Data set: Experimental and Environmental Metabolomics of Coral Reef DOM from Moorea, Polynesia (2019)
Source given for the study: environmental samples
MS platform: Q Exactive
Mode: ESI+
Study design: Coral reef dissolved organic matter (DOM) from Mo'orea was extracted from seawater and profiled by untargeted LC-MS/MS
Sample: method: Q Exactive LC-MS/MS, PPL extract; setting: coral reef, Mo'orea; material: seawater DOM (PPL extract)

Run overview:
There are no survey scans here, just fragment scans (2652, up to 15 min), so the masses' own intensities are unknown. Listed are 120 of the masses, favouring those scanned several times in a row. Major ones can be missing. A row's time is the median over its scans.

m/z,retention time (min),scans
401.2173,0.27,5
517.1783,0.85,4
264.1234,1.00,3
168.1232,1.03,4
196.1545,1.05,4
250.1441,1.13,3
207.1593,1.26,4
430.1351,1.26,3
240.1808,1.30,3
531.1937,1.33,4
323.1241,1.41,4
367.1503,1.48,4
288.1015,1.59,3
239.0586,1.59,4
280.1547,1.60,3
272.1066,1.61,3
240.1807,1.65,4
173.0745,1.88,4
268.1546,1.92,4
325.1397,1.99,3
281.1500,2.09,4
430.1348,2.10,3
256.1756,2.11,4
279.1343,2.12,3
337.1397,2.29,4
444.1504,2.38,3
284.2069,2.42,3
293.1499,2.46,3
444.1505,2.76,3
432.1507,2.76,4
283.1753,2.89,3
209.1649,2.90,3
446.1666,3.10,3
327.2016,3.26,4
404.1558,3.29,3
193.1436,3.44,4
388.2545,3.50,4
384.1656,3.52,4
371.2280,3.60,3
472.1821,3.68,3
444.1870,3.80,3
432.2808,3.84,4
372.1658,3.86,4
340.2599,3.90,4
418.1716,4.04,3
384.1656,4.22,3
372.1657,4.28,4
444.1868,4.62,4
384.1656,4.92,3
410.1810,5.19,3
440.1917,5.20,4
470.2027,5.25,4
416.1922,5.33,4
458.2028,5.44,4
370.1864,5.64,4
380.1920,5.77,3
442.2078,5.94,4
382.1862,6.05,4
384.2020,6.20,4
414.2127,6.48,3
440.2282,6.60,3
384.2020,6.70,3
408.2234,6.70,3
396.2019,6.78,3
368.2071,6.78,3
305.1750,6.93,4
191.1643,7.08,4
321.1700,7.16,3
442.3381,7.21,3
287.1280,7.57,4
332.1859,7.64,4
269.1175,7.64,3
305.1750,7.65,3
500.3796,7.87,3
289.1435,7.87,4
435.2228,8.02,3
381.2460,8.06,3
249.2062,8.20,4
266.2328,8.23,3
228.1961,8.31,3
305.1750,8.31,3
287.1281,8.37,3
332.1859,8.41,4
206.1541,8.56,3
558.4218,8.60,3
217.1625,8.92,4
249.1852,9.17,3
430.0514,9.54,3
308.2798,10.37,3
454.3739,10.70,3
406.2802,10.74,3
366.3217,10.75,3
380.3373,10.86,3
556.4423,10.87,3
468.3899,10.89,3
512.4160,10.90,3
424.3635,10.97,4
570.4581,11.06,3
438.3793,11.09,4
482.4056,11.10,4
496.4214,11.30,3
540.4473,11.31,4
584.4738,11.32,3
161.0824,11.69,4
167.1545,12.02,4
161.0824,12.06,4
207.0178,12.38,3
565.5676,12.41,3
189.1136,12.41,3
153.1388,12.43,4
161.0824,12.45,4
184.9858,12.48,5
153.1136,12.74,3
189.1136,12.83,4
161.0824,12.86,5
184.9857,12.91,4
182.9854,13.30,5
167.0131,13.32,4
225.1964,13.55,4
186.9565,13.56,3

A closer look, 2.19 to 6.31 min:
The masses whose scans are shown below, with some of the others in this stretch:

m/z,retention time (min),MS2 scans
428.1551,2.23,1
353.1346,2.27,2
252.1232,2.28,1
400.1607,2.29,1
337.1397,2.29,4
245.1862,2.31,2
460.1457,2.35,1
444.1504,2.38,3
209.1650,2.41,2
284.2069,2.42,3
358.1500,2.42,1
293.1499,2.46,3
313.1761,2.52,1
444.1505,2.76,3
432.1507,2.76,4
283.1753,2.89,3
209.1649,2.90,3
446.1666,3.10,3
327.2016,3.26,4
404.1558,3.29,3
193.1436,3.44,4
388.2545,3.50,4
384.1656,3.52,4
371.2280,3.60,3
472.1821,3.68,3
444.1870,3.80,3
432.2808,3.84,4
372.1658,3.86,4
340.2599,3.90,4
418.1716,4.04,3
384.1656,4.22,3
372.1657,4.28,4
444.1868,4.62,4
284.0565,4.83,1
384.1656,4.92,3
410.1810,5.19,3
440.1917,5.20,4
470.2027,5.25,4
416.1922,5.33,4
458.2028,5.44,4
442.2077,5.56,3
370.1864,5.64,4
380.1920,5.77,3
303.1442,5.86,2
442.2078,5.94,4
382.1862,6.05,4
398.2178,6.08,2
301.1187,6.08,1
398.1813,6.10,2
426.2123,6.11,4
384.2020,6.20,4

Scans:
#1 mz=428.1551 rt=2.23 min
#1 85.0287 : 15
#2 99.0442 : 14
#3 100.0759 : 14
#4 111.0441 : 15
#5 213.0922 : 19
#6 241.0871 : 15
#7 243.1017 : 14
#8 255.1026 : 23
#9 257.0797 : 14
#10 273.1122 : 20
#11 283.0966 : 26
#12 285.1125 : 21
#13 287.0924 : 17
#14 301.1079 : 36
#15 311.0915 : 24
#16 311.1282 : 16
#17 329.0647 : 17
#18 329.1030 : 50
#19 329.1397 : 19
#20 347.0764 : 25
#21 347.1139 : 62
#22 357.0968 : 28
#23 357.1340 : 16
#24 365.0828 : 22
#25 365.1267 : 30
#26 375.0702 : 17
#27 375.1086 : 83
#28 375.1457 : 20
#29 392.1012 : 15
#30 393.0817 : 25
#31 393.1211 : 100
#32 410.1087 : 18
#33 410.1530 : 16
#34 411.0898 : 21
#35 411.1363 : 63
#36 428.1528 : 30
Ion C19H26NO10+, likely [M+NH4]+ of C19H22O10; structure open. This scan alone may not settle the call. (p = 0.92).
Fragment ions: 85.0287: C4H5O2+; 99.0442: C5H7O2+; 111.0441: C6H7O2+; 213.0922: C14H13O2+; 243.1017: C15H15O3+; 255.1026: C16H15O3+; 273.1122: C16H17O4+; 283.0966: C17H15O4+; 285.1125: C17H17O4+; 287.0924: C16H15O5+; 301.1079: C17H17O5+; 311.0915: C18H15O5+; 329.1030: C18H17O6+; 347.0764: C17H15O8+; 347.1139: C18H19O7+; 357.0968: C19H17O7+; 375.1086: C19H19O8+ (2 H2O + NH3 lost); 428.1528: C19H26NO10+ precursor

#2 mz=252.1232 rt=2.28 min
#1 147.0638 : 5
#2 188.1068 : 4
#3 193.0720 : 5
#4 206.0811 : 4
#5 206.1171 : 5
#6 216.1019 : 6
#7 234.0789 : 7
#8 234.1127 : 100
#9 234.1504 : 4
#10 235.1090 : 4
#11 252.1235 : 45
Ion C13H18NO4+, likely [M+H]+ of C13H17NO4; structure open. (p = 0.89).
Fragment ions: 206.1171: C12H16NO2+ (CH2O2 lost); 216.1019: C13H14NO2+ (2 H2O lost); 234.1127: C13H16NO3+ (H2O lost); 252.1235: C13H18NO4+ precursor

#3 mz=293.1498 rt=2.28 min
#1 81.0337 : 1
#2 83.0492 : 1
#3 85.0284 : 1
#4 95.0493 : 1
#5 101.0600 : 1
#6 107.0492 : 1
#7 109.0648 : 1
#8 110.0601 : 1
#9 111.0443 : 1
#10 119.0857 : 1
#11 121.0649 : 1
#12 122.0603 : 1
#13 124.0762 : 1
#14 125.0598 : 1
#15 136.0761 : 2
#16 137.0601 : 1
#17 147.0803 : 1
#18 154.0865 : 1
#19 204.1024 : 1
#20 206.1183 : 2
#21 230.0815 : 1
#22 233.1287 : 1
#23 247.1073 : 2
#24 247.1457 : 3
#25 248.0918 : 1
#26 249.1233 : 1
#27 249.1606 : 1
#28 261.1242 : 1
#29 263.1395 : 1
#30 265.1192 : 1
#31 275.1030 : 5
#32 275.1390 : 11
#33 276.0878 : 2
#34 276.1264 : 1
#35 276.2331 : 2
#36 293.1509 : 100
Tentative composition C15H21N2O4+. (p = 0.75).
Fragment ions: 81.0337: C5H5O+; 83.0492: C5H7O+; 85.0284: C4H5O2+; 95.0493: C6H7O+; 101.0600: C5H9O2+; 107.0492: C7H7O+; 109.0648: C7H9O+; 110.0601: C6H8NO+; 111.0443: C6H7O2+; 119.0857: C9H11+; 121.0649: C8H9O+; 122.0603: C7H8NO+; 124.0762: C7H10NO+; 125.0598: C7H9O2+; 136.0761: C8H10NO+; 137.0601: C8H9O2+; 147.0803: C10H11O+; 154.0865: C8H12NO2+; 204.1024: C12H14NO2+ (C3H7NO2 lost); 206.1183: C12H16NO2+ (C3H5NO2 lost); 230.0815: C13H12NO3+; 233.1287: C13H17N2O2+ (C2H4O2 lost); 247.1073: C13H15N2O3+ (C2H6O lost); 248.0918: C13H14NO4+ (C2H7N lost); 249.1233: C13H17N2O3+ (C2H4O lost); 249.1606: C14H21N2O2+ (CO2 lost); 261.1242: C14H17N2O3+ (CH4O lost); 263.1395: C14H19N2O3+ (CH2O lost); 265.1192: C13H17N2O4+ (C2H4 lost); 275.1390: C15H19N2O3+ (H2O lost); 293.1509: C15H21N2O4+ precursor

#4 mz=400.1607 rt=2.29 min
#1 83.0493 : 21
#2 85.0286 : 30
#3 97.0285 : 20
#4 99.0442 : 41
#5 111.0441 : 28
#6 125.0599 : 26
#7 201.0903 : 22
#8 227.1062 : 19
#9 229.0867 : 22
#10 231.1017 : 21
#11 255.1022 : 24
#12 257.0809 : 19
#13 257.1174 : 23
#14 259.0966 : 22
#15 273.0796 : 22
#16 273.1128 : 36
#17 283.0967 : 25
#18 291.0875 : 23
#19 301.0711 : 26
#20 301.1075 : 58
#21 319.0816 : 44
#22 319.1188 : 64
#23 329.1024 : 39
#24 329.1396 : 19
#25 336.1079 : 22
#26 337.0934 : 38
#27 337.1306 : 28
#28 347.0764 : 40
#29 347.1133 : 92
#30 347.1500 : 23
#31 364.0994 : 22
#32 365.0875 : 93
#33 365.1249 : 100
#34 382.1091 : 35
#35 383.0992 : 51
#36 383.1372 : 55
The ion is C18H26NO9+. (p = 1.00).
Fragment ions: 83.0493: C5H7O+; 85.0286: C4H5O2+; 97.0285: C5H5O2+; 99.0442: C5H7O2+; 111.0441: C6H7O2+; 125.0599: C7H9O2+; 201.0903: C13H13O2+; 227.1062: C15H15O2+; 231.1017: C14H15O3+; 255.1022: C16H15O3+; 257.0809: C15H13O4+; 257.1174: C16H17O3+; 259.0966: C15H15O4+; 273.1128: C16H17O4+; 283.0967: C17H15O4+; 291.0875: C15H15O6+; 301.0711: C16H13O6+; 301.1075: C17H17O5+; 319.0816: C16H15O7+; 319.1188: C17H19O6+; 329.1024: C18H17O6+; 336.1079: C16H18NO7+; 347.1133: C18H19O7+ (2 H2O + NH3 lost)

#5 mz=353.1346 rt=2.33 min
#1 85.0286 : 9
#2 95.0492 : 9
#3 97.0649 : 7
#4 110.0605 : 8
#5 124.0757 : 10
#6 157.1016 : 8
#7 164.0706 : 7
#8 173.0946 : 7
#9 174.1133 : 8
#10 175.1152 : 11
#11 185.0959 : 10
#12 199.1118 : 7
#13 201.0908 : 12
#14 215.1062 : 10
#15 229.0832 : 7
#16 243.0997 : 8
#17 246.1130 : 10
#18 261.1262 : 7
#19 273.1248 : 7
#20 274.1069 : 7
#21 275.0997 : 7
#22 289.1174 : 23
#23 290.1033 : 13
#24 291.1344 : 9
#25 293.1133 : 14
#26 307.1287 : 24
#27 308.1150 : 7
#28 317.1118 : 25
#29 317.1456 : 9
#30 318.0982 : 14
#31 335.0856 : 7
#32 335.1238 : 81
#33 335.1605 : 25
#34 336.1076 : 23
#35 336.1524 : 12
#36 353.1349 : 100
Tentative composition C16H21N2O7+. (p = 0.60).
Fragment ions: 85.0286: C4H5O2+; 95.0492: C6H7O+; 97.0649: C6H9O+; 110.0605: C6H8NO+; 124.0757: C7H10NO+; 157.1016: C12H13+; 164.0706: C9H10NO2+; 174.1133: C8H16NO3+; 185.0959: C13H13O+; 199.1118: C14H15O+; 201.0908: C13H13O2+; 215.1062: C14H15O2+; 246.1130: C14H16NO3+; 274.1069: C15H16NO4+ (CH5NO3 lost); 290.1033: C15H16NO5+ (CH5NO2 lost); 291.1344: C15H19N2O4+ (CH2O3 lost); 293.1133: C14H17N2O5+ (C2H4O2 lost); 307.1287: C15H19N2O5+ (CH2O2 lost); 318.0982: C16H16NO6+ (H2O + NH3 lost); 335.1238: C16H19N2O6+ (H2O lost); 336.1076: C16H18NO7+ (NH3 lost); 353.1349: C16H21N2O7+ precursor

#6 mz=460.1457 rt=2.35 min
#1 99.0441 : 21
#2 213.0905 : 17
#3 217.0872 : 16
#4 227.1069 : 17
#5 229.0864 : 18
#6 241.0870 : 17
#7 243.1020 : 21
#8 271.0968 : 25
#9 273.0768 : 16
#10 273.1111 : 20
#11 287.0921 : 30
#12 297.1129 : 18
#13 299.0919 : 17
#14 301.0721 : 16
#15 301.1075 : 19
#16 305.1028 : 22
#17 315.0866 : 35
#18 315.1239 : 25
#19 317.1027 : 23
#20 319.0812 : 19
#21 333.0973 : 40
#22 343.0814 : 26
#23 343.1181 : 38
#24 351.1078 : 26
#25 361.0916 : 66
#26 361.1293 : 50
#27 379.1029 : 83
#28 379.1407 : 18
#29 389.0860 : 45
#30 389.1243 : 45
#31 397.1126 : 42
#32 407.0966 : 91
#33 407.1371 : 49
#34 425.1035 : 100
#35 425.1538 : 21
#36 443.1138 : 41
Ion C19H26NO12+, likely [M+NH4]+ of C19H22O12; structure open. This scan alone may not settle the call. (p = 0.79).
Fragment ions: 99.0441: C5H7O2+; 213.0905: C14H13O2+; 227.1069: C15H15O2+; 229.0864: C14H13O3+; 241.0870: C15H13O3+; 243.1020: C15H15O3+; 271.0968: C16H15O4+; 287.0921: C16H15O5+; 297.1129: C18H17O4+; 299.0919: C17H15O5+; 301.1075: C17H17O5+; 305.1028: C16H17O6+; 315.0866: C17H15O6+; 315.1239: C18H19O5+; 317.1027: C17H17O6+; 319.0812: C16H15O7+; 333.0973: C17H17O7+; 343.0814: C18H15O7+; 351.1078: C17H19O8+; 361.0916: C18H17O8+; 379.1029: C18H19O9+; 389.0860: C19H17O9+; 397.1126: C18H21O10+ (CH5NO2 lost); 407.0966: C19H19O10+ (2 H2O + NH3 lost)

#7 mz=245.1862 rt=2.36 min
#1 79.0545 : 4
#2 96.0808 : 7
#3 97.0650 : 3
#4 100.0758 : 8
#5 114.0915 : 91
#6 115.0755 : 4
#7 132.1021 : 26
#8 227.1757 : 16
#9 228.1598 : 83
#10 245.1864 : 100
[M+H]+ of C12H24N2O3, probably N-(6-aminohexanoyl)-6-aminohexanoic acid, NCCCCCC(=O)NCCCCCC(=O)O. (p = 0.74).
Fragment ions: 96.0808: C6H10N+; 100.0758: C5H10NO+; 114.0915: C6H12NO+; 132.1021: C6H14NO2+; 227.1757: C12H23N2O2+ (H2O lost); 228.1598: C12H22NO3+ (NH3 lost); 245.1864: C12H25N2O3+ precursor
Candidates for C12H24N2O3 [M+H]+, with the chance of each: N-(6-aminohexanoyl)-6-aminohexanoic acid, NCCCCCC(=O)NCCCCCC(=O)O, p=74%; other, p=26%

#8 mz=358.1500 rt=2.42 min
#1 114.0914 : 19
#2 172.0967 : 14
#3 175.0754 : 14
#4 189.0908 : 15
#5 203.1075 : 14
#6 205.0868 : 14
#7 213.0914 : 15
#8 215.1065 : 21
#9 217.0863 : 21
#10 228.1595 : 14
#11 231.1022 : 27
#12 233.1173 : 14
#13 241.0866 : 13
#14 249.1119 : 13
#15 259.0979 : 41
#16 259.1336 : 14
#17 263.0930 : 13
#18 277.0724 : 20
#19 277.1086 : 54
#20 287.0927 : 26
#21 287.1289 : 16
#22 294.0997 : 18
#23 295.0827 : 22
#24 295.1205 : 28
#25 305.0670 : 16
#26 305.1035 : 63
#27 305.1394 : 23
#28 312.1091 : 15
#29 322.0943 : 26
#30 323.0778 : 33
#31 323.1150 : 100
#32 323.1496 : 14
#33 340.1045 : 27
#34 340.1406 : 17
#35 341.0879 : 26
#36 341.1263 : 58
The ion is C16H24NO8+. This scan alone may not settle the call.

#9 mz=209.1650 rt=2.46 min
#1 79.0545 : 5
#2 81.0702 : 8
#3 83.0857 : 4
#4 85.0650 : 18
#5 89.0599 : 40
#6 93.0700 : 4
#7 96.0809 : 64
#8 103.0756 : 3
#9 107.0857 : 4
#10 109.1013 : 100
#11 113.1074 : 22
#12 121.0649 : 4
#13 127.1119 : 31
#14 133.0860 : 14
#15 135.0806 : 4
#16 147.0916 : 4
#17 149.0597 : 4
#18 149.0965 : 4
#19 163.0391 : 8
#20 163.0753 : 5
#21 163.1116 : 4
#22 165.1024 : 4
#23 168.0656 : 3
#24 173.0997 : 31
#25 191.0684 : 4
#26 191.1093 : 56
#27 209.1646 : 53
Tentative composition C12H21N2O+. This scan alone may not settle the call. (p = 0.87).
Fragment ions: 79.0545: C6H7+; 81.0702: C6H9+; 85.0650: C5H9O+; 93.0700: C7H9+; 96.0809: C6H10N+; 107.0857: C8H11+; 109.1013: C8H13+; 113.1074: C6H13N2+ (C6H8O lost); 121.0649: C8H9O+ (C4H12N2 lost); 127.1119: C8H15O+ (C4H6N2 lost); 135.0806: C9H11O+ (C3H10N2 lost); 209.1646: C12H21N2O+ precursor

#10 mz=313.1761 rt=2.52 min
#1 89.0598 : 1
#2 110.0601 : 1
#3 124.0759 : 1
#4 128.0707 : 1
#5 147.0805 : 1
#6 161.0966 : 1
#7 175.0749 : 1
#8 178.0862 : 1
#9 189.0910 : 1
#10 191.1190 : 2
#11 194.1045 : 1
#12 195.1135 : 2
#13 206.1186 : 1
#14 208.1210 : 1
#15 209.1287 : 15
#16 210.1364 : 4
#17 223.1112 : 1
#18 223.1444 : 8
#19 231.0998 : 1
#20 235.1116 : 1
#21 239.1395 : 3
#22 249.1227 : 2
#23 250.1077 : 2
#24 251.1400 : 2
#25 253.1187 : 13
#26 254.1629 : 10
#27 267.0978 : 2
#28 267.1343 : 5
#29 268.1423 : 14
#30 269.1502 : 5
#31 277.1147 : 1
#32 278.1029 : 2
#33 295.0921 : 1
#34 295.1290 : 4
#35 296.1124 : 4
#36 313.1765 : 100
Tentative composition C15H25N2O5+. (p = 0.75).
Fragment ions: 89.0598: C4H9O2+; 110.0601: C6H8NO+; 124.0759: C7H10NO+; 128.0707: C6H10NO2+; 147.0805: C10H11O+; 161.0966: C11H13O+; 178.0862: C10H12NO2+; 189.0910: C12H13O2+; 191.1190: C11H15N2O+; 195.1135: C10H15N2O2+; 206.1186: C12H16NO2+; 209.1287: C11H17N2O2+; 210.1364: C11H18N2O2+•; 223.1444: C12H19N2O2+ (C3H6O3 lost); 239.1395: C12H19N2O3+ (C3H6O2 lost); 249.1227: C13H17N2O3+; 250.1077: C13H16NO4+; 251.1400: C13H19N2O3+ (C2H6O2 lost); 253.1187: C12H17N2O4+ (C3H8O lost); 254.1629: C13H22N2O3+•; 267.1343: C13H19N2O4+ (C2H6O lost); 268.1423: C13H20N2O4+•; 269.1502: C13H21N2O4+ (C2H4O lost); 313.1765: C15H25N2O5+ precursor

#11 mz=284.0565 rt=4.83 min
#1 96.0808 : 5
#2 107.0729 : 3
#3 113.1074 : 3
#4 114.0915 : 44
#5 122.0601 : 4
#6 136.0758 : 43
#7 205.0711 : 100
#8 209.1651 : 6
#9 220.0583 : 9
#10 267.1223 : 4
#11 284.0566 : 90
Ion C10H13F3NO3S+, likely [M+H]+ of C10H12F3NO3S; structure open. (p = 0.99). Class: Pyridines and derivatives.
Fragment ions: 96.0808: C6H10N+; 114.0915: C6H12NO+; 136.0758: C8H10NO+; 205.0711: C9H10F3NO+•; 220.0583: C9H9F3NO2+ (CH4OS lost); 284.0566: C10H13F3NO3S+ precursor
Candidates for C10H12F3NO3S [M+H]+, with the chance of each: Cc1c(OCC(F)(F)F)ccnc1CS(C)(=O)=O, p=18%; other, p=82%

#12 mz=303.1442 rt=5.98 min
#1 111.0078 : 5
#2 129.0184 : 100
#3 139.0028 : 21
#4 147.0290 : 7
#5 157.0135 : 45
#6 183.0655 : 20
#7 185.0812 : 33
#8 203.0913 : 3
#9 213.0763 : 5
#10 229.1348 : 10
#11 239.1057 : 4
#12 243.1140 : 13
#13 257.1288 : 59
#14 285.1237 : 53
Ion C14H23O7+, likely [M+H]+ of C14H22O7; structure open. (p = 0.71).
Fragment ions: 111.0078: C5H3O3+; 129.0184: C5H5O4+; 147.0290: C5H7O5+; 157.0135: C6H5O5+; 183.0655: C9H11O4+; 185.0812: C9H13O4+; 213.0763: C10H13O5+ (C4H10O2 lost)

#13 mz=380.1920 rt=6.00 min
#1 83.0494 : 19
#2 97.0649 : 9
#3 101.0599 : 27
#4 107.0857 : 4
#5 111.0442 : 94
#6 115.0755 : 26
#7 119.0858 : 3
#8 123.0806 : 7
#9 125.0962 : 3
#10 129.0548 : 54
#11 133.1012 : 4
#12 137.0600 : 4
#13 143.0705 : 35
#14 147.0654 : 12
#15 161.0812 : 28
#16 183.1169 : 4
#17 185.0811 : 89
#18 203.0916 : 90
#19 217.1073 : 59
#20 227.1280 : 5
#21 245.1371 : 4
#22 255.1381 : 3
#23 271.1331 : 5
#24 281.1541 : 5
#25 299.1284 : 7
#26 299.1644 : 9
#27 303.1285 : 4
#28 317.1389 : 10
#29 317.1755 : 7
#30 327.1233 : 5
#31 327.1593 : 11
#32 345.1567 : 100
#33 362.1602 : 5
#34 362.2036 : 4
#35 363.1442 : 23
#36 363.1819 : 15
Ion C16H30NO9+, likely [M+NH4]+ of C16H26O9; structure open. (p = 0.99).
Fragment ions: 83.0494: C5H7O+; 97.0649: C6H9O+; 101.0599: C5H9O2+; 107.0857: C8H11+; 111.0442: C6H7O2+; 115.0755: C6H11O2+; 123.0806: C8H11O+; 129.0548: C6H9O3+; 143.0705: C7H11O3+; 147.0654: C6H11O4+; 161.0812: C7H13O4+; 185.0811: C9H13O4+; 203.0916: C9H15O5+; 217.1073: C10H17O5+; 227.1280: C12H19O4+

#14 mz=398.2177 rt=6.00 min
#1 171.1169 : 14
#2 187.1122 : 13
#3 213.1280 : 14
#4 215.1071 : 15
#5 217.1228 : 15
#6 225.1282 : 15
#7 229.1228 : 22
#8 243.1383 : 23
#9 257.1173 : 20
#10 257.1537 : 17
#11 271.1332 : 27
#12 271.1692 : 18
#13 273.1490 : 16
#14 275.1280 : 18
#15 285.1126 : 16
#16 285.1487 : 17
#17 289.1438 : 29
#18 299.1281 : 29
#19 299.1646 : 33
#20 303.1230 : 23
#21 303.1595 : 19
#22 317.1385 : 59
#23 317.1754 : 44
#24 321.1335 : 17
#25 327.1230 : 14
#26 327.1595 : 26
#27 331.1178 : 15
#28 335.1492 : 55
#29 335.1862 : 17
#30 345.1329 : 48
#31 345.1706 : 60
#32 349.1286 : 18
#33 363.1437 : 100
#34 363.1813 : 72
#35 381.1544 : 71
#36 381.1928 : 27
Ion C20H32NO7+, likely [M+NH4]+ of C20H28O7; structure open. (p = 0.97).
Fragment ions: 171.1169: C13H15+; 187.1122: C13H15O+; 213.1280: C15H17O+; 215.1071: C14H15O2+; 217.1228: C14H17O2+; 257.1537: C17H21O2+; 271.1332: C17H19O3+; 271.1692: C18H23O2+; 273.1490: C17H21O3+; 285.1126: C17H17O4+; 285.1487: C18H21O3+; 289.1438: C17H21O4+; 299.1281: C18H19O4+; 299.1646: C19H23O3+; 303.1230: C17H19O5+; 303.1595: C18H23O4+; 317.1385: C18H21O5+; 317.1754: C19H25O4+; 321.1335: C17H21O6+; 327.1595: C20H23O4+; 335.1492: C18H23O6+; 335.1862: C19H27O5+ (CH5NO2 lost); 345.1706: C20H25O5+ (2 H2O + NH3 lost); 363.1813: C20H27O6+ (H2O + NH3 lost)

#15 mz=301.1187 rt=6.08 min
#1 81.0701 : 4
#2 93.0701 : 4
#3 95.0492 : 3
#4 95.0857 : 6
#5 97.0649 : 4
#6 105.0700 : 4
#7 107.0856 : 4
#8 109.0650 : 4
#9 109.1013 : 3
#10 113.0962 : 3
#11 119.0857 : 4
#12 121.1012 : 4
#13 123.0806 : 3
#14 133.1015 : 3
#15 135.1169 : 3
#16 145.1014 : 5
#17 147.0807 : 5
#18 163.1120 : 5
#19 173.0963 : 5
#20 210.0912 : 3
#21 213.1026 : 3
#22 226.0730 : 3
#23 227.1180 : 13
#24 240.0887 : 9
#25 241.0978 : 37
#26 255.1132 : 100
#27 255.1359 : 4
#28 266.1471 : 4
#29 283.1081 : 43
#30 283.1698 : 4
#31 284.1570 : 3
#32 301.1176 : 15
Ion C16H17N2O4+, likely [M+H]+ of C16H16N2O4; structure open. (p = 0.82).
Fragment ions: 95.0857: C7H11+; 107.0856: C8H11+; 145.1014: C11H13+; 147.0807: C10H11O+; 173.0963: C12H13O+; 227.1180: C14H15N2O+ (C2H2O3 lost); 241.0978: C14H13N2O2+ (C2H4O2 lost); 255.1132: C15H15N2O2+ (CH2O2 lost); 283.1081: C16H15N2O3+ (H2O lost); 301.1176: C16H17N2O4+ precursor
Candidates for C16H16N2O4 [M+H]+, with the chance of each: C=CC1=C(C)C(=CC2=C(C)C(=CCC(=O)O)C(=O)N2)NC1=O (in silico), p=5%; C=CC1=C(C)C(=O)NC1=CC1=C(C)C(=CCC(=O)O)C(=O)N1 (in silico), p=5%; other, p=90%

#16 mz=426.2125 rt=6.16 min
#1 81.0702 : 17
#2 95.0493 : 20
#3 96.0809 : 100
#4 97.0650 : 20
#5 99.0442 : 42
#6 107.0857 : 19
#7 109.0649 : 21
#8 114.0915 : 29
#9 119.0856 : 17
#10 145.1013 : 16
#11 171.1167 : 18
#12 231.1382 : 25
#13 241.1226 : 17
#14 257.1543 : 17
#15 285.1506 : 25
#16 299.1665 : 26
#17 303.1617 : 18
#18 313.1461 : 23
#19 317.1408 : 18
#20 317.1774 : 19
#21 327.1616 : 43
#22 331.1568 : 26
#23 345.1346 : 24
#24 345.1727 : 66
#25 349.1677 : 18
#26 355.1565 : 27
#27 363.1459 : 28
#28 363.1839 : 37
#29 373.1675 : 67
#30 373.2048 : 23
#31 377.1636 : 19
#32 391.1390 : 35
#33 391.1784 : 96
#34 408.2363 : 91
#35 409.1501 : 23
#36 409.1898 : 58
The ion is C21H32NO8+. This scan alone may not settle the call.

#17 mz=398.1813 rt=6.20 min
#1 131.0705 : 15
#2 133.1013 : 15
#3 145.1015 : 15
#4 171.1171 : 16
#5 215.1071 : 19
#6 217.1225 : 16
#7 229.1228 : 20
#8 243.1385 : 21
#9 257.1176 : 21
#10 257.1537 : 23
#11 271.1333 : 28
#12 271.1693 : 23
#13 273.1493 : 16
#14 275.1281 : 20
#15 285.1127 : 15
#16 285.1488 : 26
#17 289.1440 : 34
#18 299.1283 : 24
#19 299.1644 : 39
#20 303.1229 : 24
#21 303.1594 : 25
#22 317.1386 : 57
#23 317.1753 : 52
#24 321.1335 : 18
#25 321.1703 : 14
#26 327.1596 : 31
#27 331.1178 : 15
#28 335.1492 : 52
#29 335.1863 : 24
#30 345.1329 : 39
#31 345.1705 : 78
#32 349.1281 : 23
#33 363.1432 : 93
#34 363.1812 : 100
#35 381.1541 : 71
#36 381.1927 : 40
Ion C19H28NO8+, likely [M+NH4]+ of C19H24O8; structure open. (p = 0.96).
Fragment ions: 131.0705: C6H11O3+; 133.1013: C10H13+; 145.1015: C11H13+; 171.1171: C13H15+; 215.1071: C14H15O2+; 217.1225: C14H17O2+; 229.1228: C15H17O2+; 243.1385: C16H19O2+; 257.1176: C16H17O3+; 257.1537: C17H21O2+; 271.1333: C17H19O3+; 271.1693: C18H23O2+; 273.1493: C17H21O3+; 275.1281: C16H19O4+; 285.1127: C17H17O4+; 285.1488: C18H21O3+; 289.1440: C17H21O4+; 299.1283: C18H19O4+; 303.1229: C17H19O5+; 303.1594: C18H23O4+ (CH5NO4 lost); 317.1386: C18H21O5+; 321.1335: C17H21O6+ (C2H7NO2 lost); 321.1703: C18H25O5+ (CH3NO3 lost); 331.1178: C18H19O6+; 335.1492: C18H23O6+ (CH5NO2 lost); 345.1329: C19H21O6+ (2 H2O + NH3 lost); 349.1281: C18H21O7+; 363.1432: C19H23O7+ (H2O + NH3 lost); 381.1541: C19H25O8+ (NH3 lost)

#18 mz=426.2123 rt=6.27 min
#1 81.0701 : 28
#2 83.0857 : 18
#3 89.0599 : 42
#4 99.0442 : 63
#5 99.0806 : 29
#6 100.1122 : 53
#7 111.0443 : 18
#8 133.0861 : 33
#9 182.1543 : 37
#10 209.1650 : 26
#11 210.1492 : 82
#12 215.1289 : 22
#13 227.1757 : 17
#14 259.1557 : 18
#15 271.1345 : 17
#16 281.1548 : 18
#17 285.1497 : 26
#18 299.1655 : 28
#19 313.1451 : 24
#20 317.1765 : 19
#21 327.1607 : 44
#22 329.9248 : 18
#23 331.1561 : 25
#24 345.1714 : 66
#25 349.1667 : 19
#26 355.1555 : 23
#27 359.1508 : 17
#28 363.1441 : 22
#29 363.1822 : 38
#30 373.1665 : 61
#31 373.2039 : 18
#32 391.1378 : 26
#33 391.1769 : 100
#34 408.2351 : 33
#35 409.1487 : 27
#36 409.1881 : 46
The ion is C21H32NO8+. (p = 1.00).
Fragment ions: 81.0701: C6H9+; 83.0857: C6H11+; 89.0599: C4H9O2+; 99.0442: C5H7O2+; 99.0806: C6H11O+; 111.0443: C6H7O2+; 133.0861: C6H13O3+; 182.1543: C11H20NO+; 210.1492: C12H20NO2+; 215.1289: C11H19O4+; 281.1548: C19H21O2+; 285.1497: C18H21O3+; 299.1655: C19H23O3+; 355.1555: C21H23O5+; 363.1441: C19H23O7+

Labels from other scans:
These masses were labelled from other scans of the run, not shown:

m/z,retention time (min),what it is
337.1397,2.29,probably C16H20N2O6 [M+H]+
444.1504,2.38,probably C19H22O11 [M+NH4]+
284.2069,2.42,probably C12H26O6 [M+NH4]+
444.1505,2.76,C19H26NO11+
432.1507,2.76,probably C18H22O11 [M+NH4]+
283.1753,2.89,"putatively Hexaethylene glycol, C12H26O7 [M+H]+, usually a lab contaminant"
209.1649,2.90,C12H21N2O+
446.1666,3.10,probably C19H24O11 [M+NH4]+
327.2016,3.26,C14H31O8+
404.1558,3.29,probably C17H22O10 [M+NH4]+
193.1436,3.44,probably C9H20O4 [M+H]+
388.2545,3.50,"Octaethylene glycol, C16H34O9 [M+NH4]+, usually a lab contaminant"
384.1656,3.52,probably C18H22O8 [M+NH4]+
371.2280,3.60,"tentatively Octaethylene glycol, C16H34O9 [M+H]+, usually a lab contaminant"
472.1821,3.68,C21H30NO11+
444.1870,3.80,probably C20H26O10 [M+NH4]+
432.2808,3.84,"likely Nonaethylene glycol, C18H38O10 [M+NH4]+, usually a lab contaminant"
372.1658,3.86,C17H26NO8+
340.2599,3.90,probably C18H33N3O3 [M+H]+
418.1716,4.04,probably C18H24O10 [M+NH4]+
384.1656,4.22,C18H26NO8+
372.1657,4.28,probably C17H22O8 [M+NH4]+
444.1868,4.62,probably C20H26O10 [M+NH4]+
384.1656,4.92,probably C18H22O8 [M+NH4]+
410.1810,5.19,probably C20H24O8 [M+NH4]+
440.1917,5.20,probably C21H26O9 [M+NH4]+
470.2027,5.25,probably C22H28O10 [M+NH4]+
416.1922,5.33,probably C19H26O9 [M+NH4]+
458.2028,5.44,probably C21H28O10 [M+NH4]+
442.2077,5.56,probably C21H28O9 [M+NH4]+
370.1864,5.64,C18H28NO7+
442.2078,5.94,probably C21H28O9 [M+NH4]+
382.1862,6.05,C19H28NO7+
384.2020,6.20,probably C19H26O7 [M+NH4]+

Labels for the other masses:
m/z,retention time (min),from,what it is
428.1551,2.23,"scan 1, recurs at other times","probably C19H22O10 [M+NH4]+ (perhaps background, or a peak's tail)"
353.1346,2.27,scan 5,tentatively C16H21N2O7+
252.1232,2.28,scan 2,probably C13H17NO4 [M+H]+
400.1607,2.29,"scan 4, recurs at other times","C18H26NO9+ (perhaps background, or a peak's tail)"
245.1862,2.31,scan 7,"likely N-(6-aminohexanoyl)-6-aminohexanoic acid, C12H24N2O3 [M+H]+, usually a lab contaminant"
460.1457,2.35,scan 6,probably C19H22O12 [M+NH4]+
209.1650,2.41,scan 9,tentatively C12H21N2O+
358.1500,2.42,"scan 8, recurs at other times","probably C16H24NO8+ (perhaps background, or a peak's tail)"
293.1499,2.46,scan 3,tentatively C15H21N2O4+
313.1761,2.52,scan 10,tentatively C15H25N2O5+
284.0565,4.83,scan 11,probably C10H12F3NO3S [M+H]+
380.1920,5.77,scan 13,probably C16H26O9 [M+NH4]+
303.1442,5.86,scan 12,probably C14H22O7 [M+H]+
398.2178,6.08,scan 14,probably C20H28O7 [M+NH4]+
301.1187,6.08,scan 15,probably C16H16N2O4 [M+H]+
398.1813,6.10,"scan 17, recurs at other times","probably C19H24O8 [M+NH4]+ (perhaps background, or a peak's tail)"
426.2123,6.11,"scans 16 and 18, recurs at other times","probably C21H32NO8+ (perhaps background, or a peak's tail)"